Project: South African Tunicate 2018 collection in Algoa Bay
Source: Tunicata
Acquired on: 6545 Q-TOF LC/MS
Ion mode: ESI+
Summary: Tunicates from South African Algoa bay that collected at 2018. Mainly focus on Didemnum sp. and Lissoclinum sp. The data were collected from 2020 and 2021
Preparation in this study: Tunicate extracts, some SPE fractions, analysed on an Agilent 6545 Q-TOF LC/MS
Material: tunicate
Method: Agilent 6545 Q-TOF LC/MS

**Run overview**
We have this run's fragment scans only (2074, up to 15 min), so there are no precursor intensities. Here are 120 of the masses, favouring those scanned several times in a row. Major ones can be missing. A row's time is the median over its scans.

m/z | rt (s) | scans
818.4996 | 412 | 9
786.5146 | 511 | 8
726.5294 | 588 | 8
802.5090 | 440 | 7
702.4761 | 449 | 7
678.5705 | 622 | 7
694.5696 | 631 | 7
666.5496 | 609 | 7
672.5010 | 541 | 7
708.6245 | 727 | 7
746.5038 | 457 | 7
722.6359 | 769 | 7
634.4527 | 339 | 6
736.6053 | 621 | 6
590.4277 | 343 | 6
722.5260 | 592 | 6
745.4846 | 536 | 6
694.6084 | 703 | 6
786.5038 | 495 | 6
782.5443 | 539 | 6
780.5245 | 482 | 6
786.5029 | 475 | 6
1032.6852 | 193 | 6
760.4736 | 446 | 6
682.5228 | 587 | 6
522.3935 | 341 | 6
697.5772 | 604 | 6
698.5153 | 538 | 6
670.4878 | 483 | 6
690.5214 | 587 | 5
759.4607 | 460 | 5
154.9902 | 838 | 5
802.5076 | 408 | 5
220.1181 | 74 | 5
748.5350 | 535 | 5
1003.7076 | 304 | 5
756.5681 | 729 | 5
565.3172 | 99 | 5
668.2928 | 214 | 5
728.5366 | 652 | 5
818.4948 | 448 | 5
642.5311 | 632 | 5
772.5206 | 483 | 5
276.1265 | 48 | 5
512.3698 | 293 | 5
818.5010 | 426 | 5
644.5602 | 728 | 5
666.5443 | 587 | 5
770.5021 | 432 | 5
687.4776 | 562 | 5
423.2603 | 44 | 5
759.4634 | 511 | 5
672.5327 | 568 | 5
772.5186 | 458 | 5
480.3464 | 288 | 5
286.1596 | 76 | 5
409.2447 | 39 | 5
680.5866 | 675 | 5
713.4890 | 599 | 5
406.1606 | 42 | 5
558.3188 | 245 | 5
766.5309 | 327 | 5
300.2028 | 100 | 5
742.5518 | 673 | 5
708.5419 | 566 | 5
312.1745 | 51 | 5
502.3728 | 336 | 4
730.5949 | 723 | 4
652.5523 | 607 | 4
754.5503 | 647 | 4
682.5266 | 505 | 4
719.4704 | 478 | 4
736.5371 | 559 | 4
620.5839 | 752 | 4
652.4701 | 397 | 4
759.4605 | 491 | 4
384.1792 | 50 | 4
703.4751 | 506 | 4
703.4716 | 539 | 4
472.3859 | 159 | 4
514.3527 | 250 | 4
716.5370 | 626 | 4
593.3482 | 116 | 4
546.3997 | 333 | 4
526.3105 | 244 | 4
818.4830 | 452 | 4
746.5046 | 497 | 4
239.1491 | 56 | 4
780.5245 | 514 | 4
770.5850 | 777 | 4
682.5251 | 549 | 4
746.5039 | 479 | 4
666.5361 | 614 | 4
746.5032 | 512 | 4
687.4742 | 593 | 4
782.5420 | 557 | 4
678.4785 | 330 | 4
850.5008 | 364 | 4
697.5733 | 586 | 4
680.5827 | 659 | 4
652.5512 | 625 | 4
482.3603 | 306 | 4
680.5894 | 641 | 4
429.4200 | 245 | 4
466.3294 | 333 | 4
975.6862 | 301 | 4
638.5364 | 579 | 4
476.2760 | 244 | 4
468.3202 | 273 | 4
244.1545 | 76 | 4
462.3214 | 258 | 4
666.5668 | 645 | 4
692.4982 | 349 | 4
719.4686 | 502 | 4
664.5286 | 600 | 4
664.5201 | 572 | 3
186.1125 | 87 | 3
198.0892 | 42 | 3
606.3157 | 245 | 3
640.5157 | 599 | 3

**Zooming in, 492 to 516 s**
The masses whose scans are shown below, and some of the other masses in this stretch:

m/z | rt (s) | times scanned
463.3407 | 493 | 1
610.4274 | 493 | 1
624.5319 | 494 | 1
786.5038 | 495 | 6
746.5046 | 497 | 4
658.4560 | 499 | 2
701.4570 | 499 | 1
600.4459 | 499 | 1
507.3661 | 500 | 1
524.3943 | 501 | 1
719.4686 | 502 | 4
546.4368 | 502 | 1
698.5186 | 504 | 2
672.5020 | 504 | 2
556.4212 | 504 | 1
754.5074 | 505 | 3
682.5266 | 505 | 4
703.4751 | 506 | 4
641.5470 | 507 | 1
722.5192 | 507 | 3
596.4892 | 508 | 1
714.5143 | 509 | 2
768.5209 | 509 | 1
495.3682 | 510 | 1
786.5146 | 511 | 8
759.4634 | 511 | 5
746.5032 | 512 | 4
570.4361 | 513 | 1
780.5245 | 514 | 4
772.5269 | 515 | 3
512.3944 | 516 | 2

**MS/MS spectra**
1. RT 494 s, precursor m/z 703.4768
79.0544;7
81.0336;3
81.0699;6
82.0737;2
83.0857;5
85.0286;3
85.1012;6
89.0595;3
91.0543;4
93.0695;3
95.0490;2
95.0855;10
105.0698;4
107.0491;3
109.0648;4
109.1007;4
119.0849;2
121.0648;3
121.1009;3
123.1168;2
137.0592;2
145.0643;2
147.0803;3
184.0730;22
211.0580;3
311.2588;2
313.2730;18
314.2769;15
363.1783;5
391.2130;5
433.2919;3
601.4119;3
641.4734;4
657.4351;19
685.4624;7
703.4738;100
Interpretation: Mass differences fit C2H6O to 657.4351. Small ions: 123.1168 C9H15+, 121.1009 C9H13+, 119.0849 C9H11+, 109.1007 C8H13+, 105.0698 C8H9+, 95.0855 C7H11+, 93.0695 C7H9+, 91.0543 C7H7+, 89.0595 C4H9O2+, 85.1012 C6H13+, 85.0286 C4H5O2+, 83.0857 C6H11+, 81.0699 C6H9+, 79.0544 C6H7+. No formula scored well. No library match.

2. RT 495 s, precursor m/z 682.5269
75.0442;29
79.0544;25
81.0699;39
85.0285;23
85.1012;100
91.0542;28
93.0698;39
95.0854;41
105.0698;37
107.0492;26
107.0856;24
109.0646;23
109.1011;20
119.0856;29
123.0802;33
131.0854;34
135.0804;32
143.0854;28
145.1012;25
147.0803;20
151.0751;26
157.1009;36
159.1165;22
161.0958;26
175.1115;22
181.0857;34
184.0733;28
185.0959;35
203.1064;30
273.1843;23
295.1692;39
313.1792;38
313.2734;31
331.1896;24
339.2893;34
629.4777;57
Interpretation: Small ions: 159.1165 C12H15+, 157.1009 C12H13+, 145.1012 C11H13+, 143.0854 C11H11+, 131.0854 C10H11+, 119.0856 C9H11+, 109.1011 C8H13+, 107.0856 C8H11+, 105.0698 C8H9+, 95.0854 C7H11+, 93.0698 C7H9+, 91.0542 C7H7+, 85.1012 C6H13+, 85.0285 C4H5O2+, 81.0699 C6H9+, 79.0544 C6H7+, 75.0442 C3H7O2+. Candidate ion formulas, none certain: C39H72NO8+, score 0.39. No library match.

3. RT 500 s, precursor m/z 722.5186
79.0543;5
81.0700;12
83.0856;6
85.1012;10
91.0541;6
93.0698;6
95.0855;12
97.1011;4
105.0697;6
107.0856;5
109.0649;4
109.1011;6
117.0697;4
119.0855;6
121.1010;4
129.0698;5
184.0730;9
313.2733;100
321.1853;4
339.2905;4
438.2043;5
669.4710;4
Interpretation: Small ions: 119.0855 C9H11+, 109.1011 C8H13+, 105.0697 C8H9+, 95.0855 C7H11+, 93.0698 C7H9+, 91.0541 C7H7+, 85.1012 C6H13+, 83.0856 C6H11+, 81.0700 C6H9+, 79.0543 C6H7+. Candidate ion formulas, none certain: C41H72NO9+, score 0.43. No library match.

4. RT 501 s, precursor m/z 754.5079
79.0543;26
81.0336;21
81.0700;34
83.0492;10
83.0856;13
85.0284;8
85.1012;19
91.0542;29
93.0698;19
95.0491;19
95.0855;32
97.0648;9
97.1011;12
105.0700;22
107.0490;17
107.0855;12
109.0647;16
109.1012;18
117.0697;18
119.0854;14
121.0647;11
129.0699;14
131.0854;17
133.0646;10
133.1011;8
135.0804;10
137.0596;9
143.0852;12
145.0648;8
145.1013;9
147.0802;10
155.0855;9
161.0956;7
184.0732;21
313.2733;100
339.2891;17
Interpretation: Small ions: 155.0855 C12H11+, 145.1013 C11H13+, 143.0852 C11H11+, 133.1011 C10H13+, 131.0854 C10H11+, 129.0699 C10H9+, 119.0854 C9H11+, 117.0697 C9H9+, 109.1012 C8H13+, 107.0855 C8H11+, 105.0700 C8H9+, 97.1011 C7H13+, 95.0855 C7H11+, 93.0698 C7H9+, 91.0542 C7H7+, 85.1012 C6H13+, 85.0284 C4H5O2+, 83.0856 C6H11+, 81.0700 C6H9+, 79.0543 C6H7+. Candidate ion formulas, none certain: C41H72NO11+, score 0.18. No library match.

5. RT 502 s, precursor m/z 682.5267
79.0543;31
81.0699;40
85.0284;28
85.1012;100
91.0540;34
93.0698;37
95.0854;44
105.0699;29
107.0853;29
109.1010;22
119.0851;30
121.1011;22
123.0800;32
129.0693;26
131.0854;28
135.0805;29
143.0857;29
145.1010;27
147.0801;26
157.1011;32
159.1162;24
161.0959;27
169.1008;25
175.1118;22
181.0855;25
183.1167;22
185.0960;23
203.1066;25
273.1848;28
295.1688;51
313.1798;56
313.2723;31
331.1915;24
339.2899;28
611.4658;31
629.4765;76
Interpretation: Small ions: 169.1008 C13H13+, 159.1162 C12H15+, 157.1011 C12H13+, 145.1010 C11H13+, 143.0857 C11H11+, 131.0854 C10H11+, 129.0693 C10H9+, 121.1011 C9H13+, 119.0851 C9H11+, 109.1010 C8H13+, 107.0853 C8H11+, 105.0699 C8H9+, 95.0854 C7H11+, 93.0698 C7H9+, 91.0540 C7H7+, 85.1012 C6H13+, 85.0284 C4H5O2+, 81.0699 C6H9+, 79.0543 C6H7+. Candidate ion formulas, none certain: C39H72NO8+, score 0.44. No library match.

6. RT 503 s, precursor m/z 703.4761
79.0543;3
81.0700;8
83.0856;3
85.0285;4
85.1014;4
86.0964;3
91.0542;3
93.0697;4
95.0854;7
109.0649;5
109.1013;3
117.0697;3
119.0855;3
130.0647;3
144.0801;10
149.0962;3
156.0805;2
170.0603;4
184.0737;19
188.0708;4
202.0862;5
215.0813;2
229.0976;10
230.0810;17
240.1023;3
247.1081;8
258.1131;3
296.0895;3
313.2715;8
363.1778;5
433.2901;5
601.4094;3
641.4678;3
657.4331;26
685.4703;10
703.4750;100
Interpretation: Mass differences fit C2H6O to 657.4331. Small ions: 156.0805 C11H10N+, 144.0801 C10H10N+, 130.0647 C9H8N+, 119.0855 C9H11+, 117.0697 C9H9+, 109.1013 C8H13+, 109.0649 C7H9O+, 95.0854 C7H11+, 93.0697 C7H9+, 91.0542 C7H7+, 86.0964 C5H12N+, 85.1014 C6H13+, 85.0285 C4H5O2+, 83.0856 C6H11+, 81.0700 C6H9+, 79.0543 C6H7+. No formula scored well. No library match.

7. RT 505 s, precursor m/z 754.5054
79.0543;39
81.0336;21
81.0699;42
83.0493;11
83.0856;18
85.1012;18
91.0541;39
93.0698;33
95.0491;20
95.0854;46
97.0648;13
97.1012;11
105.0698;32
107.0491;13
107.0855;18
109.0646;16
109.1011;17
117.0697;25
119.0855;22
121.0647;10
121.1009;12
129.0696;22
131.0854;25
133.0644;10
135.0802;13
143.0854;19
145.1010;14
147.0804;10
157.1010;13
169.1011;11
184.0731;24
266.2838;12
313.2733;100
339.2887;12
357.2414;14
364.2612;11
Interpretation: Small ions: 169.1011 C13H13+, 157.1010 C12H13+, 145.1010 C11H13+, 143.0854 C11H11+, 131.0854 C10H11+, 129.0696 C10H9+, 121.1009 C9H13+, 119.0855 C9H11+, 117.0697 C9H9+, 109.1011 C8H13+, 107.0855 C8H11+, 105.0698 C8H9+, 97.1012 C7H13+, 95.0854 C7H11+, 93.0698 C7H9+, 91.0541 C7H7+, 85.1012 C6H13+, 83.0856 C6H11+, 81.0699 C6H9+, 79.0543 C6H7+. No formula scored well. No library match. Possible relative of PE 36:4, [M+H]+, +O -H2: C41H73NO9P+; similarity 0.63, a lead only.

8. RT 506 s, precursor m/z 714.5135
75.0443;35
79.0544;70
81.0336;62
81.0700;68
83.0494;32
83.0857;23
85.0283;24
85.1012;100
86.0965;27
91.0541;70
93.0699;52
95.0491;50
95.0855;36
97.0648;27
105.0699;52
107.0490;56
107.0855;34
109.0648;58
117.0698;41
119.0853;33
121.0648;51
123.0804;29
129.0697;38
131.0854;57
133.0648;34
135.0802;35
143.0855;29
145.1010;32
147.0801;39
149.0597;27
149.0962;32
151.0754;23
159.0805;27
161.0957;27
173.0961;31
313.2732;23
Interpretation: Small ions: 149.0962 C10H13O+, 145.1010 C11H13+, 143.0855 C11H11+, 131.0854 C10H11+, 129.0697 C10H9+, 119.0853 C9H11+, 117.0698 C9H9+, 107.0855 C8H11+, 105.0699 C8H9+, 95.0855 C7H11+, 93.0699 C7H9+, 91.0541 C7H7+, 86.0965 C5H12N+, 85.1012 C6H13+, 85.0283 C4H5O2+, 83.0857 C6H11+, 83.0494 C5H7O+, 81.0700 C6H9+, 79.0544 C6H7+, 75.0443 C3H7O2+. Candidate ion formulas, none certain: C39H72NO10+, score 0.31. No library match.

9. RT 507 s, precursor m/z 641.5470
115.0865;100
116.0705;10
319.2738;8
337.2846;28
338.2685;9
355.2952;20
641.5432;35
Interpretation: Ion formula probably C37H73N2O6+. Estimated probability 0.80.
Peak assignments: 641.5432 precursor; 355.2952 C20H39N2O3+; 338.2685 C20H36NO3+; 337.2846 C20H37N2O2+; 319.2738 C20H35N2O+; 116.0705 C5H10NO2+; 115.0865 C5H11N2O+

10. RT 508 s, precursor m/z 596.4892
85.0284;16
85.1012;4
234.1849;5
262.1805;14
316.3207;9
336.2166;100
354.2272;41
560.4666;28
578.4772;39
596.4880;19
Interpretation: Ion formula probably C35H66NO6+. Estimated probability 0.73.
Peak assignments: 596.4880 precursor; 578.4772 C35H64NO5+ loss of H2O; 560.4666 C35H62NO4+ loss of 2 H2O; 354.2272 C19H32NO5+; 316.3207 C19H42NO2+; 262.1805 C16H24NO2+; 234.1849 C15H24NO+; 85.1012 C6H13+; 85.0284 C4H5O2+

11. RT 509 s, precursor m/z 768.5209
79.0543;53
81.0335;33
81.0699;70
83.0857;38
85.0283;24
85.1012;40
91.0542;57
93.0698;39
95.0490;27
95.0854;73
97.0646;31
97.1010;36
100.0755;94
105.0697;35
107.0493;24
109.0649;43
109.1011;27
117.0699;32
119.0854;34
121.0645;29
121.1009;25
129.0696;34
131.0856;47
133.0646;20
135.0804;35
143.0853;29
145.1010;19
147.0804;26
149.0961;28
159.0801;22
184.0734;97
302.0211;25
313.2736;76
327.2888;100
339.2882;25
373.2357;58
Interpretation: Small ions: 145.1010 C11H13+, 143.0853 C11H11+, 131.0856 C10H11+, 129.0696 C10H9+, 121.1009 C9H13+, 119.0854 C9H11+, 117.0699 C9H9+, 109.1011 C8H13+, 107.0493 C7H7O+, 105.0697 C8H9+, 97.1010 C7H13+, 95.0854 C7H11+, 93.0698 C7H9+, 91.0542 C7H7+, 85.1012 C6H13+, 85.0283 C4H5O2+, 83.0857 C6H11+, 81.0699 C6H9+, 79.0543 C6H7+. No formula scored well. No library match.

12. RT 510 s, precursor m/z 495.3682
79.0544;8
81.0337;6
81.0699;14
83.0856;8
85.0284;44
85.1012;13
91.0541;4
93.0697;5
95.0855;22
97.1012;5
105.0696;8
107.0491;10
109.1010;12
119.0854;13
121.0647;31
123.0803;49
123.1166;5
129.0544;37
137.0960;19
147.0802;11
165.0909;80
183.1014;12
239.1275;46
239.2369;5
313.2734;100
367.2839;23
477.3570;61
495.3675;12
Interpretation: Ion formula probably C29H51O6+. Estimated probability 0.86.
Peak assignments: 495.3675 precursor; 477.3570 C29H49O5+ loss of H2O; 367.2839 C22H39O4+; 313.2734 C19H37O3+; 239.2369 C16H31O+; 239.1275 C13H19O4+; 183.1014 C10H15O3+; 165.0909 C10H13O2+; 147.0802 C10H11O+; 137.0960 C9H13O+; 129.0544 C6H9O3+; 123.1166 C9H15+; 123.0803 C8H11O+; 121.0647 C8H9O+; 119.0854 C9H11+; 109.1010 C8H13+; 107.0491 C7H7O+; 105.0696 C8H9+; 97.1012 C7H13+; 95.0855 C7H11+; 93.0697 C7H9+; 91.0541 C7H7+; 85.1012 C6H13+; 85.0284 C4H5O2+; 83.0856 C6H11+; 81.0699 C6H9+; 81.0337 C5H5O+; 79.0544 C6H7+

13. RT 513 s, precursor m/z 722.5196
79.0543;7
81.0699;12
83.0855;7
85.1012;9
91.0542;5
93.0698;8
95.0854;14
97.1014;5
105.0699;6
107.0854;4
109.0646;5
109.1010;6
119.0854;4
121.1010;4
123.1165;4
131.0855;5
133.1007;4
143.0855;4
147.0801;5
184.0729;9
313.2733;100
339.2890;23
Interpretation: Small ions: 131.0855 C10H11+, 109.1010 C8H13+, 105.0699 C8H9+, 97.1014 C7H13+, 95.0854 C7H11+, 93.0698 C7H9+, 85.1012 C6H13+, 83.0855 C6H11+, 81.0699 C6H9+, 79.0543 C6H7+. Candidate ion formulas, none certain: C41H72NO9+, score 0.40. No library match.

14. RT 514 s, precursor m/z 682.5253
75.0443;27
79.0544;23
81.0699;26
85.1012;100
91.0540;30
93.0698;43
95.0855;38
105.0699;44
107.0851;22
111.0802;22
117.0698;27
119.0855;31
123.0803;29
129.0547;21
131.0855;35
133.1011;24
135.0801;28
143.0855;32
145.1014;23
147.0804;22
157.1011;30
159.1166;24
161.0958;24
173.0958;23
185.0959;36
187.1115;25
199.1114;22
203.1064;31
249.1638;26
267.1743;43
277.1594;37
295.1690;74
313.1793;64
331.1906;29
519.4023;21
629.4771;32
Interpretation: Candidate ion formulas, none certain: C39H72NO8+, score 0.55. If C39H72NO8+: peaks explained: 629.4771 C39H65O6+, 519.4023 C32H55O5+, 331.1906 C20H27O4+, 313.1793 C20H25O3+, 295.1690 C20H23O2+, 277.1594 C20H21O+, 267.1743 C19H23O+, 249.1638 C19H21+, 203.1064 C13H15O2+, 199.1114 C14H15O+, 187.1115 C13H15O+, 185.0959 C13H13O+, 173.0958 C12H13O+, 161.0958 C11H13O+, 159.1166 C12H15+, 157.1011 C12H13+, 147.0804 C10H11O+, 145.1014 C11H13+, 143.0855 C11H11+, 135.0801 C9H11O+, 133.1011 C10H13+, 131.0855 C10H11+, 129.0547 C6H9O3+, 123.0803 C8H11O+, 119.0855 C9H11+, 117.0698 C9H9+, 111.0802 C7H11O+, 107.0851 C8H11+, 105.0699 C8H9+, 95.0855 C7H11+, 93.0698 C7H9+, 91.0540 C7H7+, 85.1012 C6H13+, 81.0699 C6H9+, 79.0544 C6H7+, 75.0443 C3H7O2+. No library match.

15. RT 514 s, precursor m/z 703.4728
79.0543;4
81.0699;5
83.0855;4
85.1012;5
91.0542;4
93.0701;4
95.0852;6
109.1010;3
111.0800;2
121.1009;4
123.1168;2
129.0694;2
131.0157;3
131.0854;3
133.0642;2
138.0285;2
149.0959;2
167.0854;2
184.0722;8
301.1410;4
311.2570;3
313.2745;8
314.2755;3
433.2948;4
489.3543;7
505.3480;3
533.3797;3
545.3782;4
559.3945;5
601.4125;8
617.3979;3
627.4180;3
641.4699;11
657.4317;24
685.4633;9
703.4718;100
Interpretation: Mass differences fit H2O to 685.4633, C2H6O to 657.4317. Small ions: 131.0854 C10H11+, 129.0694 C10H9+, 123.1168 C9H15+, 121.1009 C9H13+, 109.1010 C8H13+, 95.0852 C7H11+, 93.0701 C7H9+, 91.0542 C7H7+, 85.1012 C6H13+, 83.0855 C6H11+, 81.0699 C6H9+, 79.0543 C6H7+. No formula scored well. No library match.

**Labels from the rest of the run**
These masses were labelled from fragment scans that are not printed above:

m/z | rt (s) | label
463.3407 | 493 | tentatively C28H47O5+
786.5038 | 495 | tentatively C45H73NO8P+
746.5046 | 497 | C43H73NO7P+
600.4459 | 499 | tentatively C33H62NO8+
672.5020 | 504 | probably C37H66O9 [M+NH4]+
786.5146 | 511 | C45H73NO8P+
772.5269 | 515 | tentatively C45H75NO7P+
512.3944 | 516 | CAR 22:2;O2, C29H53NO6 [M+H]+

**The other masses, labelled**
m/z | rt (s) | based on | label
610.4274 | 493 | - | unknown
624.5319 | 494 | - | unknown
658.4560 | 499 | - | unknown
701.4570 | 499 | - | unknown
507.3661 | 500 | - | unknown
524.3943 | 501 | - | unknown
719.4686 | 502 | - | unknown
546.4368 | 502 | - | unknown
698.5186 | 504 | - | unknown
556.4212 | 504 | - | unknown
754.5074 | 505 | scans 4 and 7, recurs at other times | unknown (perhaps background, or a peak's tail)
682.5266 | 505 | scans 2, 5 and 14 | unknown
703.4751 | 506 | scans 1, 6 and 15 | unknown
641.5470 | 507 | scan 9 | tentatively C37H73N2O6+
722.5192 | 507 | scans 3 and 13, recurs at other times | unknown (perhaps background, or a peak's tail)
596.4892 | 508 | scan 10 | tentatively C35H66NO6+
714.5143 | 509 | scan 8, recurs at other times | unknown (perhaps background, or a peak's tail)
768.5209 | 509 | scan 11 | unknown
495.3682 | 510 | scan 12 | tentatively C29H51O6+
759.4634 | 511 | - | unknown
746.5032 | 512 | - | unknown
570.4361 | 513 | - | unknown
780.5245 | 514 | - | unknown